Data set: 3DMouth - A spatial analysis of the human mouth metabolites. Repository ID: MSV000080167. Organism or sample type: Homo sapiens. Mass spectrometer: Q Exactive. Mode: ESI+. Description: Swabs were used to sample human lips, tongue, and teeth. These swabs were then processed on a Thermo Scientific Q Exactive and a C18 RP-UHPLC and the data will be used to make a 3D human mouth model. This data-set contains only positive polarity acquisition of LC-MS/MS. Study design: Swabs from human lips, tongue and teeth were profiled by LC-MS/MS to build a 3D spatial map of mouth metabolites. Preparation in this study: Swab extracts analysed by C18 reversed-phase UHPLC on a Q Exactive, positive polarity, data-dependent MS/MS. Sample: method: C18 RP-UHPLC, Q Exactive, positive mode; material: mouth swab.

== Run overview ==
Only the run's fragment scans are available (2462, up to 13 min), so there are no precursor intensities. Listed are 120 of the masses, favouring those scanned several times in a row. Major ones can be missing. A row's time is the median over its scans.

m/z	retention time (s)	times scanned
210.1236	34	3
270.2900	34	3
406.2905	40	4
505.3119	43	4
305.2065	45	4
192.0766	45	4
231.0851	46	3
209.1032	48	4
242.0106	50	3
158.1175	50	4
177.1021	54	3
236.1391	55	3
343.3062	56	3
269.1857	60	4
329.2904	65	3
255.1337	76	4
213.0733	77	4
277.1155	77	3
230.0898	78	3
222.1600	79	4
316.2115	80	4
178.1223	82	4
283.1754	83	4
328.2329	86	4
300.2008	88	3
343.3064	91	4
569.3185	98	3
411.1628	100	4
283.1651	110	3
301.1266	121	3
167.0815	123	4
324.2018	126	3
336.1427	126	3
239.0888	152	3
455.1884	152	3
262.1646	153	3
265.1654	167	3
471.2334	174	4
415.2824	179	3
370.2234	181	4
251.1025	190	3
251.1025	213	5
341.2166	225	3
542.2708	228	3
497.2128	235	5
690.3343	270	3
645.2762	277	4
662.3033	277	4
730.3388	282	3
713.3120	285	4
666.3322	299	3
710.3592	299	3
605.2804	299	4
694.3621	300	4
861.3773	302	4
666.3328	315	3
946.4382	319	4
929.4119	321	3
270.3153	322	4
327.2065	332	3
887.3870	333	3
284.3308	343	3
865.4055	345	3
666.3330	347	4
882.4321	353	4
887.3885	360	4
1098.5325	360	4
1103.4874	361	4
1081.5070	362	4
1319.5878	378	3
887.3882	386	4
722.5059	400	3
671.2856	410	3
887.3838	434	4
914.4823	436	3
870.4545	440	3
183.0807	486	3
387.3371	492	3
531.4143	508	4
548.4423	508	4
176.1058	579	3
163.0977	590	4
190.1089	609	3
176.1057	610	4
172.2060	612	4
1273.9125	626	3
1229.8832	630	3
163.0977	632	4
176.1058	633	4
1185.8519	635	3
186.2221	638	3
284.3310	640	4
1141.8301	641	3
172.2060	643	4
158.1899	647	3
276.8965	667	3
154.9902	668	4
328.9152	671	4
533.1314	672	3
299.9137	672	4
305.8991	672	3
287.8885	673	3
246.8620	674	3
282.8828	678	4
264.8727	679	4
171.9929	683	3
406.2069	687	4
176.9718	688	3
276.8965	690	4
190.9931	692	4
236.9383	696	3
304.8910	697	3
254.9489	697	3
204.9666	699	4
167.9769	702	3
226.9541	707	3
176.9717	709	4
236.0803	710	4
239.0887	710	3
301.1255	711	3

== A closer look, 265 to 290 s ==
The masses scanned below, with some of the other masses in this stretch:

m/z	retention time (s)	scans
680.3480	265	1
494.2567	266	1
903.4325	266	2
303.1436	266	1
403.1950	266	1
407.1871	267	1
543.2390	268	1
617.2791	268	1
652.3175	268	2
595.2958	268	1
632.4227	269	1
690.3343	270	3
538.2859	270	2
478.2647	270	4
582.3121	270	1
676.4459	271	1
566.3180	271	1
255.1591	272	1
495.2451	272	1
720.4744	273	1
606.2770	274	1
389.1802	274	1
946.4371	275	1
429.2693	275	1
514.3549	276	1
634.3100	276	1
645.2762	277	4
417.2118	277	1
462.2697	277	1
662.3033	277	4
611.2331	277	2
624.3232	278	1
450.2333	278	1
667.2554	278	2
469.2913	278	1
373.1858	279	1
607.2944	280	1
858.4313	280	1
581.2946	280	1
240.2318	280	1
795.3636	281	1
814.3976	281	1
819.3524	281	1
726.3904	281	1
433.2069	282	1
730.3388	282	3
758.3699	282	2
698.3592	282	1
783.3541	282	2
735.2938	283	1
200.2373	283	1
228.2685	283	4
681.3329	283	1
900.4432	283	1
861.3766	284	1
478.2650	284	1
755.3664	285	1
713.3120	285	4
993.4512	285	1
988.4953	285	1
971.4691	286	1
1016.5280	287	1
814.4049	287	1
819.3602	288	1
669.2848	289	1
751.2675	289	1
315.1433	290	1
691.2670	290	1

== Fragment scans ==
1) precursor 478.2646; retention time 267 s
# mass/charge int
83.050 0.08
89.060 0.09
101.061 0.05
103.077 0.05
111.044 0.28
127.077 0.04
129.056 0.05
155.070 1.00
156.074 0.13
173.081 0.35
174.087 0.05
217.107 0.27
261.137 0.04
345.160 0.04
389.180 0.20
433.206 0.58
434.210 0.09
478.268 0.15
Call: Ion C22H40NO10+, likely [M+NH4]+ of C22H36O10; structure open. A better scan would help confirm this.
Peak formulas, by exact mass: 478.268 C22H40NO10+ precursor | 433.206 C20H33O10+ | 389.180 C18H29O9+ | 217.107 C10H17O5+ | 129.056 C6H9O3+ | 111.044 C6H7O2+ | 103.077 C5H11O2+ | 101.061 C5H9O2+ | 89.060 C4H9O2+ | 83.050 C5H7O+

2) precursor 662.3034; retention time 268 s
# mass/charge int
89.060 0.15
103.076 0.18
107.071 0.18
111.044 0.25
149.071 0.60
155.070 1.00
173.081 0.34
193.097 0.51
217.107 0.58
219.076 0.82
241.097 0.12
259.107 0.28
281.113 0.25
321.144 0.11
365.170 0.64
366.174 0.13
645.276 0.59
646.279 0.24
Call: Ion formula probably C31H44N5O11+.
Peak formulas, by exact mass: 645.276 C31H41N4O11+ | 281.113 C13H17N2O5+ | 259.107 C14H15N2O3+ | 241.097 C14H13N2O2+ | 219.076 C11H11N2O3+ | 217.107 C10H17O5+ | 193.097 C10H13N2O2+ | 149.071 C8H9N2O+ | 111.044 C6H7O2+ | 107.071 C4H11O3+ | 103.076 C5H11O2+ | 89.060 C4H9O2+

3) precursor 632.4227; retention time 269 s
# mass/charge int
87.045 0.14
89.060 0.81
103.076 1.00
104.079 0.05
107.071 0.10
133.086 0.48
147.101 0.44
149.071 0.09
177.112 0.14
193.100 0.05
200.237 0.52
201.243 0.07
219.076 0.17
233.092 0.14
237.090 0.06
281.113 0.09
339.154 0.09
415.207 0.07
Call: Ion formula C29H62NO13+; adduct and structure open.
Peak formulas, by exact mass: 237.090 C16H13O2+ | 200.237 C13H30N+ | 177.112 C8H17O4+ | 147.101 C7H15O3+ | 133.086 C6H13O3+ | 107.071 C4H11O3+ | 103.076 C5H11O2+ | 89.060 C4H9O2+ | 87.045 C4H7O2+

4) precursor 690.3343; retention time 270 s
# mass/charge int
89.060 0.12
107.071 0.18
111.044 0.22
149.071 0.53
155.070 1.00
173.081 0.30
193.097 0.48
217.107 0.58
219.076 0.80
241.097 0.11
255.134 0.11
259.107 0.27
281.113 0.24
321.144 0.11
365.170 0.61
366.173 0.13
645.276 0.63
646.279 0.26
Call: Mass differences fit C2H7N to 645.276. Low-mass fragments fit 107.071 C4H11O3+, 89.060 C4H9O2+. No formula scored well. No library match.

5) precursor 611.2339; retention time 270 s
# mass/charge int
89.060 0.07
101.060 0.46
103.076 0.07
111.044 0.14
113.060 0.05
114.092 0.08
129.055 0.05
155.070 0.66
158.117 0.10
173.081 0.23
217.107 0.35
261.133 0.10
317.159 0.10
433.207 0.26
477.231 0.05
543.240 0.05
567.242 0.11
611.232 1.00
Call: Mass differences fit CO2 to 567.242. Low-mass fragments fit 89.060 C4H9O2+. No formula scored well. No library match.

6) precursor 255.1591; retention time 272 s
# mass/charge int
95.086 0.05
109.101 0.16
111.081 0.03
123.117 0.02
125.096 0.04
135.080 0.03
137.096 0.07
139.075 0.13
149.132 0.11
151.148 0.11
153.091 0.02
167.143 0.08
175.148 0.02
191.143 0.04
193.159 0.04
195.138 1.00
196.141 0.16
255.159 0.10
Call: Ion formula C14H23O4+; adduct and structure open.
Peak formulas, by exact mass: 255.159 C14H23O4+ precursor | 195.138 C12H19O2+ | 193.159 C13H21O+ | 191.143 C13H19O+ | 167.143 C11H19O+ | 151.148 C11H19+ | 149.132 C11H17+ | 139.075 C8H11O2+ | 137.096 C9H13O+ | 109.101 C8H13+ | 95.086 C7H11+

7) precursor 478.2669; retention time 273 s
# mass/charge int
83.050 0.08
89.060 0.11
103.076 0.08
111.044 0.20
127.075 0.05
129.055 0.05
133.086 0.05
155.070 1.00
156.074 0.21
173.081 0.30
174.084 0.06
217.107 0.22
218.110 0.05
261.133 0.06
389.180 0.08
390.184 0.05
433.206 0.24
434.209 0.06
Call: Ion C22H40NO10+, likely [M+NH4]+ of C22H36O10; structure open. A better scan would help confirm this.
Peak formulas, by exact mass: 433.206 C20H33O10+ | 389.180 C18H29O9+ | 261.133 C12H21O6+ | 217.107 C10H17O5+ | 133.086 C6H13O3+ | 129.055 C6H9O3+ | 127.075 C7H11O2+ | 111.044 C6H7O2+ | 103.076 C5H11O2+ | 89.060 C4H9O2+ | 83.050 C5H7O+

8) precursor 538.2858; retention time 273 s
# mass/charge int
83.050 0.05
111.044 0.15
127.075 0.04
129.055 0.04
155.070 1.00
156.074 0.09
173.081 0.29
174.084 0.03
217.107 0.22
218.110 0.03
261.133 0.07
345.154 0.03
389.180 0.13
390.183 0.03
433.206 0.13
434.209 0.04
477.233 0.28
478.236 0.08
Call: Ion C24H44NO12+, likely [M+NH4]+ of C24H40O12; structure open. Class: Carboxylic acids and derivatives.
Peak formulas, by exact mass: 477.233 C22H37O11+ | 433.206 C20H33O10+ | 389.180 C18H29O9+ | 261.133 C12H21O6+ | 217.107 C10H17O5+ | 111.044 C6H7O2+ | 83.050 C5H7O+

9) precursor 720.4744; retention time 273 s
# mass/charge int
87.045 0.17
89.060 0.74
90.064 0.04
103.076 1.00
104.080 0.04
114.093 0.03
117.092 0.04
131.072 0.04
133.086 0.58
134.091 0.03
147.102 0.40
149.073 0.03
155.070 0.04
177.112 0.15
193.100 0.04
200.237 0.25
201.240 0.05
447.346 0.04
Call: Ion formula C33H70NO15+; adduct and structure open.
Peak formulas, by exact mass: 200.237 C13H30N+ | 177.112 C8H17O4+ | 147.102 C7H15O3+ | 133.086 C6H13O3+ | 103.076 C5H11O2+ | 89.060 C4H9O2+ | 87.045 C4H7O2+

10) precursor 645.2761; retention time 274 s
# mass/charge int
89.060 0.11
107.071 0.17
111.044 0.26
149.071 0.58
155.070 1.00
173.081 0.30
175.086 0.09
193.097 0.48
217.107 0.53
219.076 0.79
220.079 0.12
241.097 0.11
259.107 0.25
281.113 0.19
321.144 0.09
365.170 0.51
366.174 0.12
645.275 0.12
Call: Low-mass fragments fit 107.071 C4H11O3+, 89.060 C4H9O2+. No formula scored well. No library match.

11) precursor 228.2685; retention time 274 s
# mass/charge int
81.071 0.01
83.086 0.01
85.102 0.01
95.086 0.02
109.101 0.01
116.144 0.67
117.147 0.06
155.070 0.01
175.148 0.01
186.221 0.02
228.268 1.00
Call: Ion formula C15H34N+; adduct and structure open. Class: Organonitrogen compounds.
Peak formulas, by exact mass: 228.268 C15H34N+ precursor | 116.144 C7H18N+

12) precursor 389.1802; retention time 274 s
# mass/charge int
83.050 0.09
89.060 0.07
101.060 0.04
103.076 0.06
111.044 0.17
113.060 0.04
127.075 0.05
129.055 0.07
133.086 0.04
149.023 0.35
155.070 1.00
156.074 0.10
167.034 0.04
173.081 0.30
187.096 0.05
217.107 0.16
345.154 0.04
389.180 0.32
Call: Tentatively 1,4,7,14,17-pentaoxacyclotricosane-8,13,18,23-tetrone, O=C1CCCCC(=O)OCCOC(=O)CCCCC(=O)OCCOCCO1 or a related isomer (C18H28O9, [M+H]+).
Possible structures for C18H28O9 [M+H]+ (probability): 1,4,7,14,17-pentaoxacyclotricosane-8,13,18,23-tetrone, O=C1CCCCC(=O)OCCOC(=O)CCCCC(=O)OCCOCCO1 38% | something else 62%
Peak formulas, by exact mass: 389.180 C18H29O9+ precursor | 345.154 C16H25O8+ | 217.107 C10H17O5+ | 187.096 C9H15O4+ | 149.023 C8H5O3+ | 133.086 C6H13O3+ | 129.055 C6H9O3+ | 127.075 C7H11O2+ | 113.060 C6H9O2+ | 111.044 C6H7O2+ | 103.076 C5H11O2+ | 89.060 C4H9O2+ | 83.050 C5H7O+

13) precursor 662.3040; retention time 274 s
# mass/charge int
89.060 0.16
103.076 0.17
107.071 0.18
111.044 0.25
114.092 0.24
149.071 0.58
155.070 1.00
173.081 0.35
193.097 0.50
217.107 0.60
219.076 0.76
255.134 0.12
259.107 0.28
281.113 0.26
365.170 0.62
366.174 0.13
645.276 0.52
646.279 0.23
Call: Ion formula probably C31H44N5O11+.
Peak formulas, by exact mass: 645.276 C31H41N4O11+ | 281.113 C13H17N2O5+ | 259.107 C14H15N2O3+ | 255.134 C12H19N2O4+ | 219.076 C11H11N2O3+ | 217.107 C10H17O5+ | 193.097 C10H13N2O2+ | 149.071 C8H9N2O+ | 114.092 C6H12NO+ | 111.044 C6H7O2+ | 107.071 C4H11O3+ | 103.076 C5H11O2+ | 89.060 C4H9O2+

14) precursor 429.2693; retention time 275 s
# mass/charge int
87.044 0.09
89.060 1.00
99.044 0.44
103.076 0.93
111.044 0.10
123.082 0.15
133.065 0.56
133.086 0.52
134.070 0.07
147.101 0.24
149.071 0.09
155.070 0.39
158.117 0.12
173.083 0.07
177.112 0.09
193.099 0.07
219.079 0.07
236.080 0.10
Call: Ion C19H41O10+, likely [M+H]+ of C19H40O10; structure open. Class: Organooxygen compounds.
Possible structures for C19H40O10 [M+H]+ (probability): nonaethylene glycol monomethyl ether, COCCOCCOCCOCCOCCOCCOCCOCCOCCO 27% | something else 73%
Peak formulas, by exact mass: 177.112 C8H17O4+ | 147.101 C7H15O3+ | 133.086 C6H13O3+ | 133.065 C9H9O+ | 123.082 C8H11O+ | 111.044 C6H7O2+ | 103.076 C5H11O2+ | 99.044 C5H7O2+ | 89.060 C4H9O2+ | 87.044 C4H7O2+

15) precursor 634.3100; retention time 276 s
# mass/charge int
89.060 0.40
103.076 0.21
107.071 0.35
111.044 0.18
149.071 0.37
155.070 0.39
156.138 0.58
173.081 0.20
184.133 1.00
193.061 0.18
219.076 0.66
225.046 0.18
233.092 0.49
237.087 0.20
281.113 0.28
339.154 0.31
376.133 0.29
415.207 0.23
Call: Ion formula C29H48NO14+; adduct and structure open. This ion alone may not settle the call.
Peak formulas, by exact mass: 184.133 C10H18NO2+ | 156.138 C9H18NO+ | 111.044 C6H7O2+ | 107.071 C4H11O3+ | 103.076 C5H11O2+ | 89.060 C4H9O2+

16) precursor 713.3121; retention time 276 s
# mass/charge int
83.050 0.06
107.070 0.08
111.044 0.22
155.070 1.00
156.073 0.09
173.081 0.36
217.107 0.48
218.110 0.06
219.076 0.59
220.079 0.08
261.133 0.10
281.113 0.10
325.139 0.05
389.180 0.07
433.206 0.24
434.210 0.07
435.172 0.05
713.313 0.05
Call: Low-mass fragments fit 107.070 C4H11O3+. No formula scored well. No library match.

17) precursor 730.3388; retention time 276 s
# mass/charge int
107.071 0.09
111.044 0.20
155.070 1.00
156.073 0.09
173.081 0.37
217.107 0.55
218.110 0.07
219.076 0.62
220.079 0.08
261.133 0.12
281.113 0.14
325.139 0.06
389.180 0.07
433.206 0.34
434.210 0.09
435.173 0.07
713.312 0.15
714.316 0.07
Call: Mass differences fit NH3 to 713.312. Low-mass fragments fit 107.071 C4H11O3+. No formula scored well. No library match.

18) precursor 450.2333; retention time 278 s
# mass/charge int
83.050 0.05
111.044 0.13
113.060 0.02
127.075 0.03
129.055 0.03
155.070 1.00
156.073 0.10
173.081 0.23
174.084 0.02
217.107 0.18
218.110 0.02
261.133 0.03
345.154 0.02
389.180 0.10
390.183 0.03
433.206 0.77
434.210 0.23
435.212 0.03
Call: [M+NH4]+ of C20H32O10, probably 1,4,7,14,17,20-hexaoxacyclohexacosane-8,13,21,26-tetrone, O=C1CCCCC(=O)OCCOCCOC(=O)CCCCC(=O)OCCOCCO1. Class: Carboxylic acids and derivatives.
Possible structures for C20H32O10 [M+NH4]+ (probability): 1,4,7,14,17,20-hexaoxacyclohexacosane-8,13,21,26-tetrone, O=C1CCCCC(=O)OCCOCCOC(=O)CCCCC(=O)OCCOCCO1 74% | something else 26%
Peak formulas, by exact mass: 433.206 C20H33O10+ | 389.180 C18H29O9+ | 217.107 C10H17O5+ | 111.044 C6H7O2+ | 83.050 C5H7O+

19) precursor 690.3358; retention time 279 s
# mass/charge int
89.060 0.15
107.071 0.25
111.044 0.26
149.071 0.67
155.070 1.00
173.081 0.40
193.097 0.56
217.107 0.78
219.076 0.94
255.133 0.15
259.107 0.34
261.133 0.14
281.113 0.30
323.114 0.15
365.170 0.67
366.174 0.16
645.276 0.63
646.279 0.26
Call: Mass differences fit C2H7N to 645.276. Low-mass fragments fit 107.071 C4H11O3+, 89.060 C4H9O2+. No formula scored well. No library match.

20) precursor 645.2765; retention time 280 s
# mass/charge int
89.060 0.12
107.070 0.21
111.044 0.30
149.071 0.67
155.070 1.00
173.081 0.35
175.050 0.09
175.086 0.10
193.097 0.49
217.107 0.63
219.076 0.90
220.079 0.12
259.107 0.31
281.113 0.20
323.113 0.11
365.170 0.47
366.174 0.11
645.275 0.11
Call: Low-mass fragments fit 107.070 C4H11O3+, 89.060 C4H9O2+. No formula scored well. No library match.

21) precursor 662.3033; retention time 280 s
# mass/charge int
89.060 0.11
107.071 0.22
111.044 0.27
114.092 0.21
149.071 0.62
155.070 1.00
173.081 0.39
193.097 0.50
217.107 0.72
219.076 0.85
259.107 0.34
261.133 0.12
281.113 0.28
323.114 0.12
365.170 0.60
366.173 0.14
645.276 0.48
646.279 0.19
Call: Ion formula probably C31H44N5O11+.
Peak formulas, by exact mass: 645.276 C31H41N4O11+ | 281.113 C13H17N2O5+ | 259.107 C14H15N2O3+ | 219.076 C11H11N2O3+ | 217.107 C10H17O5+ | 193.097 C10H13N2O2+ | 149.071 C8H9N2O+ | 114.092 C6H12NO+ | 111.044 C6H7O2+ | 107.071 C4H11O3+ | 89.060 C4H9O2+

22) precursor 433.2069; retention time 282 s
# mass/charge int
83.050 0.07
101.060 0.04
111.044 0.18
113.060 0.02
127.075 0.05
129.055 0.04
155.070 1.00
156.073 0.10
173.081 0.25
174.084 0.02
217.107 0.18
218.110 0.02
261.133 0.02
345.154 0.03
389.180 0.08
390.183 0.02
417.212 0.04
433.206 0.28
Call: [M+H]+ of C20H32O10; best candidate, uncertain: 1,4,7,14,17,20-hexaoxacyclohexacosane-8,13,21,26-tetrone, O=C1CCCCC(=O)OCCOCCOC(=O)CCCCC(=O)OCCOCCO1. Class: Carboxylic acids and derivatives.
Possible structures for C20H32O10 [M+H]+ (probability): 1,4,7,14,17,20-hexaoxacyclohexacosane-8,13,21,26-tetrone, O=C1CCCCC(=O)OCCOCCOC(=O)CCCCC(=O)OCCOCCO1 67% | something else 33%
Peak formulas, by exact mass: 433.206 C20H33O10+ precursor | 389.180 C18H29O9+ | 217.107 C10H17O5+ | 127.075 C7H11O2+ | 111.044 C6H7O2+ | 83.050 C5H7O+

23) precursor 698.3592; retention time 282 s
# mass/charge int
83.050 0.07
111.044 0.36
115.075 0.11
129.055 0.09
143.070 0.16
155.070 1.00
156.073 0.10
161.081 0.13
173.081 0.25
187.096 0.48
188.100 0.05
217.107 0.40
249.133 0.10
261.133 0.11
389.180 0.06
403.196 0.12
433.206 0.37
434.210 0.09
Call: Ion C31H56NO16+, likely [M+NH4]+ of C31H52O16; structure open. Class: Carboxylic acids and derivatives.
Peak formulas, by exact mass: 433.206 C20H33O10+ | 403.196 C19H31O9+ | 389.180 C18H29O9+ | 261.133 C12H21O6+ | 249.133 C11H21O6+ | 217.107 C10H17O5+ | 187.096 C9H15O4+ | 161.081 C7H13O4+ | 143.070 C7H11O3+ | 129.055 C6H9O3+ | 115.075 C6H11O2+ | 111.044 C6H7O2+ | 83.050 C5H7O+

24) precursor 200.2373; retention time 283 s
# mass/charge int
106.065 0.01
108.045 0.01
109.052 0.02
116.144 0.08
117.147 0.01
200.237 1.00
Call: Ion formula C13H30N+; adduct and structure open. Class: Organonitrogen compounds.
Peak formulas, by exact mass: 200.237 C13H30N+ precursor | 116.144 C7H18N+

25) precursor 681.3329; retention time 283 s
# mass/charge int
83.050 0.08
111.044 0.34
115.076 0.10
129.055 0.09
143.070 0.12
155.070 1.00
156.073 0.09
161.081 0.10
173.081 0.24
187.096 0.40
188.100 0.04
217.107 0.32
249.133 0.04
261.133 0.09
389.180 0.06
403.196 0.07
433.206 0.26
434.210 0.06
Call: Appears at about the same time as scan 23, and the two masses fit one molecule, C31H52O16, as [M+NH4]+ there and [M+H]+ here. So this ion is probably C31H53O16+.
Peak formulas, by exact mass: 433.206 C20H33O10+ | 403.196 C19H31O9+ | 389.180 C18H29O9+ | 261.133 C12H21O6+ | 249.133 C11H21O6+ | 217.107 C10H17O5+ | 187.096 C9H15O4+ | 161.081 C7H13O4+ | 143.070 C7H11O3+ | 129.055 C6H9O3+ | 115.076 C6H11O2+ | 111.044 C6H7O2+ | 83.050 C5H7O+

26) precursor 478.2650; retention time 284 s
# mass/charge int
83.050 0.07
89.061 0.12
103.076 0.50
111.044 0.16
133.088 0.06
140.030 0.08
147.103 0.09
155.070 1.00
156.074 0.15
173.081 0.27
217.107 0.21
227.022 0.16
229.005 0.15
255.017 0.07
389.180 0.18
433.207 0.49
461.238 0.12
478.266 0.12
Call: Ion C22H40NO10+, likely [M+NH4]+ of C22H36O10; structure open. A better scan would help confirm this.
Peak formulas, by exact mass: 478.266 C22H40NO10+ precursor | 461.238 C22H37O10+ | 433.207 C20H33O10+ | 389.180 C18H29O9+ | 217.107 C10H17O5+ | 147.103 C7H15O3+ | 133.088 C6H13O3+ | 111.044 C6H7O2+ | 103.076 C5H11O2+ | 89.061 C4H9O2+ | 83.050 C5H7O+

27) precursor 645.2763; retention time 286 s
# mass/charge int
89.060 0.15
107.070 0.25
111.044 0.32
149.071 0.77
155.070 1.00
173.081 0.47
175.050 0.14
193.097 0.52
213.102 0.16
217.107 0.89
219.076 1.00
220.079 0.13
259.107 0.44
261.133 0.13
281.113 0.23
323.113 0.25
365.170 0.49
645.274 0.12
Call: Low-mass fragments fit 107.070 C4H11O3+, 89.060 C4H9O2+. No formula scored well. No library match.

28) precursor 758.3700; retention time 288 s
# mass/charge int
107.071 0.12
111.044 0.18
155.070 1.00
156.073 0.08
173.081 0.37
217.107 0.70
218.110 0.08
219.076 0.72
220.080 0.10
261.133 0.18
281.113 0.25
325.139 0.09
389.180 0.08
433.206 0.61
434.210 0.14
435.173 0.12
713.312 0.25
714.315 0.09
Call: Mass differences fit C2H7N to 713.312. Low-mass fragments fit 107.071 C4H11O3+. No formula scored well. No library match.

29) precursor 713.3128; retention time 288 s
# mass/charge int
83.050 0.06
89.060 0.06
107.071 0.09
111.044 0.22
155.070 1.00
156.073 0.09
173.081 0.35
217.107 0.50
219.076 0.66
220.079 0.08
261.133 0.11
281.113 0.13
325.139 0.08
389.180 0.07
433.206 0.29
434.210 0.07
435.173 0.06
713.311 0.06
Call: Low-mass fragments fit 107.071 C4H11O3+, 89.060 C4H9O2+. No formula scored well. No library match.

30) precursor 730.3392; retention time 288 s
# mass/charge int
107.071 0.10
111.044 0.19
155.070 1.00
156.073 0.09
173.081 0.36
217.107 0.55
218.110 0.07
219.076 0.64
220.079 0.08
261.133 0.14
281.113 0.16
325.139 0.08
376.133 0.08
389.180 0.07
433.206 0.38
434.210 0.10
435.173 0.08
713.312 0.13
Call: Mass differences fit NH3 to 713.312. Low-mass fragments fit 107.071 C4H11O3+. No formula scored well. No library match.

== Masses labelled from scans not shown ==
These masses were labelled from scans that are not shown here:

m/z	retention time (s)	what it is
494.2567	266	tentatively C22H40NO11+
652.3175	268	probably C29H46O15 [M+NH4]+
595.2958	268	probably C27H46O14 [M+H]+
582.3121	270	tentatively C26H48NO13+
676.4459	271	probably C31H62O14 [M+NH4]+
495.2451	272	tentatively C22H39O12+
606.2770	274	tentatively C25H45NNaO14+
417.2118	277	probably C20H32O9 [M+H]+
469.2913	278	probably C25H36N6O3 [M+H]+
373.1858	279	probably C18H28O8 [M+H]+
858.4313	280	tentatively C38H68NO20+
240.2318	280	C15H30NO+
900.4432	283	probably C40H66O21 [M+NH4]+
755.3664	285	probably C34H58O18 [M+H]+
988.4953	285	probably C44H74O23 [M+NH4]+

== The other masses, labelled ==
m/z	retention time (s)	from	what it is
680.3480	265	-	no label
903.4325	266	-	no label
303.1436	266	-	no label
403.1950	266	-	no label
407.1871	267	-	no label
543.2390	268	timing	probably [M+Na]+ of the molecule that gives 538.2859 (C24H40O12)
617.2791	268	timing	probably [M+Na]+ of the molecule that gives 595.2958 (C27H46O14)
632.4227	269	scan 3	C29H62NO13+
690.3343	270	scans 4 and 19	no label
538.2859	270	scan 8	probably C24H40O12 [M+NH4]+
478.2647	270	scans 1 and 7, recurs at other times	probably C22H36O10 [M+NH4]+ (perhaps background, or a peak's tail)
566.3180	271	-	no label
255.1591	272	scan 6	C14H23O4+
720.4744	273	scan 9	C33H70NO15+
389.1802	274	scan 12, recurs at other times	tentatively 1,4,7,14,17-pentaoxacyclotricosane-8,13,18,23-tetrone or an isomer, C18H28O9 [M+H]+, usually a lab contaminant (perhaps background, or a peak's tail)
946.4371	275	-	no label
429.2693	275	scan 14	probably C19H40O10 [M+H]+
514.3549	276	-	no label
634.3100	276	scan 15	probably C29H48NO14+
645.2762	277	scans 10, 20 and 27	no label
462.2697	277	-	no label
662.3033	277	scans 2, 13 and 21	tentatively C31H44N5O11+
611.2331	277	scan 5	no label
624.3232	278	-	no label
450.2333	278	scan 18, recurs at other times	likely 1,4,7,14,17,20-hexaoxacyclohexacosane-8,13,21,26-tetrone, C20H32O10 [M+NH4]+, usually a lab contaminant (perhaps background, or a peak's tail)
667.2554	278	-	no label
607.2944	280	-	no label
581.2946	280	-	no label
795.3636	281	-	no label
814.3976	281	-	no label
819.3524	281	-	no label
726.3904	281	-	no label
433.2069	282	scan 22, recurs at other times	tentatively 1,4,7,14,17,20-hexaoxacyclohexacosane-8,13,21,26-tetrone, C20H32O10 [M+H]+, usually a lab contaminant (perhaps background, or a peak's tail)
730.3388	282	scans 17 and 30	no label
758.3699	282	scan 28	no label
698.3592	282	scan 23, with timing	probably [M+NH4]+ of the molecule that gives 681.3329 (C31H52O16)
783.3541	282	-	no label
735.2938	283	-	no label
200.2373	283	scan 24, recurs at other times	C13H30N+ (perhaps background, or a peak's tail)
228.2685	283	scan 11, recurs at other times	C15H34N+ (perhaps background, or a peak's tail)
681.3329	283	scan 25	probably C31H52O16 [M+H]+
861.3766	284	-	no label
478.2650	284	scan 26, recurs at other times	probably C22H36O10 [M+NH4]+ (perhaps background, or a peak's tail)
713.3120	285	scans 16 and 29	no label
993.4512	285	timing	probably [M+Na]+ of the molecule that gives 988.4953 (C44H74O23)
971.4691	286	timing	probably [M+H]+ of the molecule that gives 988.4953 (C44H74O23)
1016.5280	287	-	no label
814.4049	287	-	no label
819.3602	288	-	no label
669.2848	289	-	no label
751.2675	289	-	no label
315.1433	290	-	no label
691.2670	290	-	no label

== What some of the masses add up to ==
- At 268 s, 2 masses probably come from one molecule, C27H46O14: 595.2958 [M+H]+ and 617.2791 [M+Na]+.
- At 270 s, 2 masses probably come from one molecule, C24H40O12: 538.2859 [M+NH4]+ and 543.2390 [M+Na]+.
- At 283 s, 2 masses probably come from one molecule, C31H52O16: 681.3329 [M+H]+ and 698.3592 [M+NH4]+.
- At 285 s, 3 masses probably come from one molecule, C44H74O23: 988.4953 [M+NH4]+, 971.4691 [M+H]+ and 993.4512 [M+Na]+.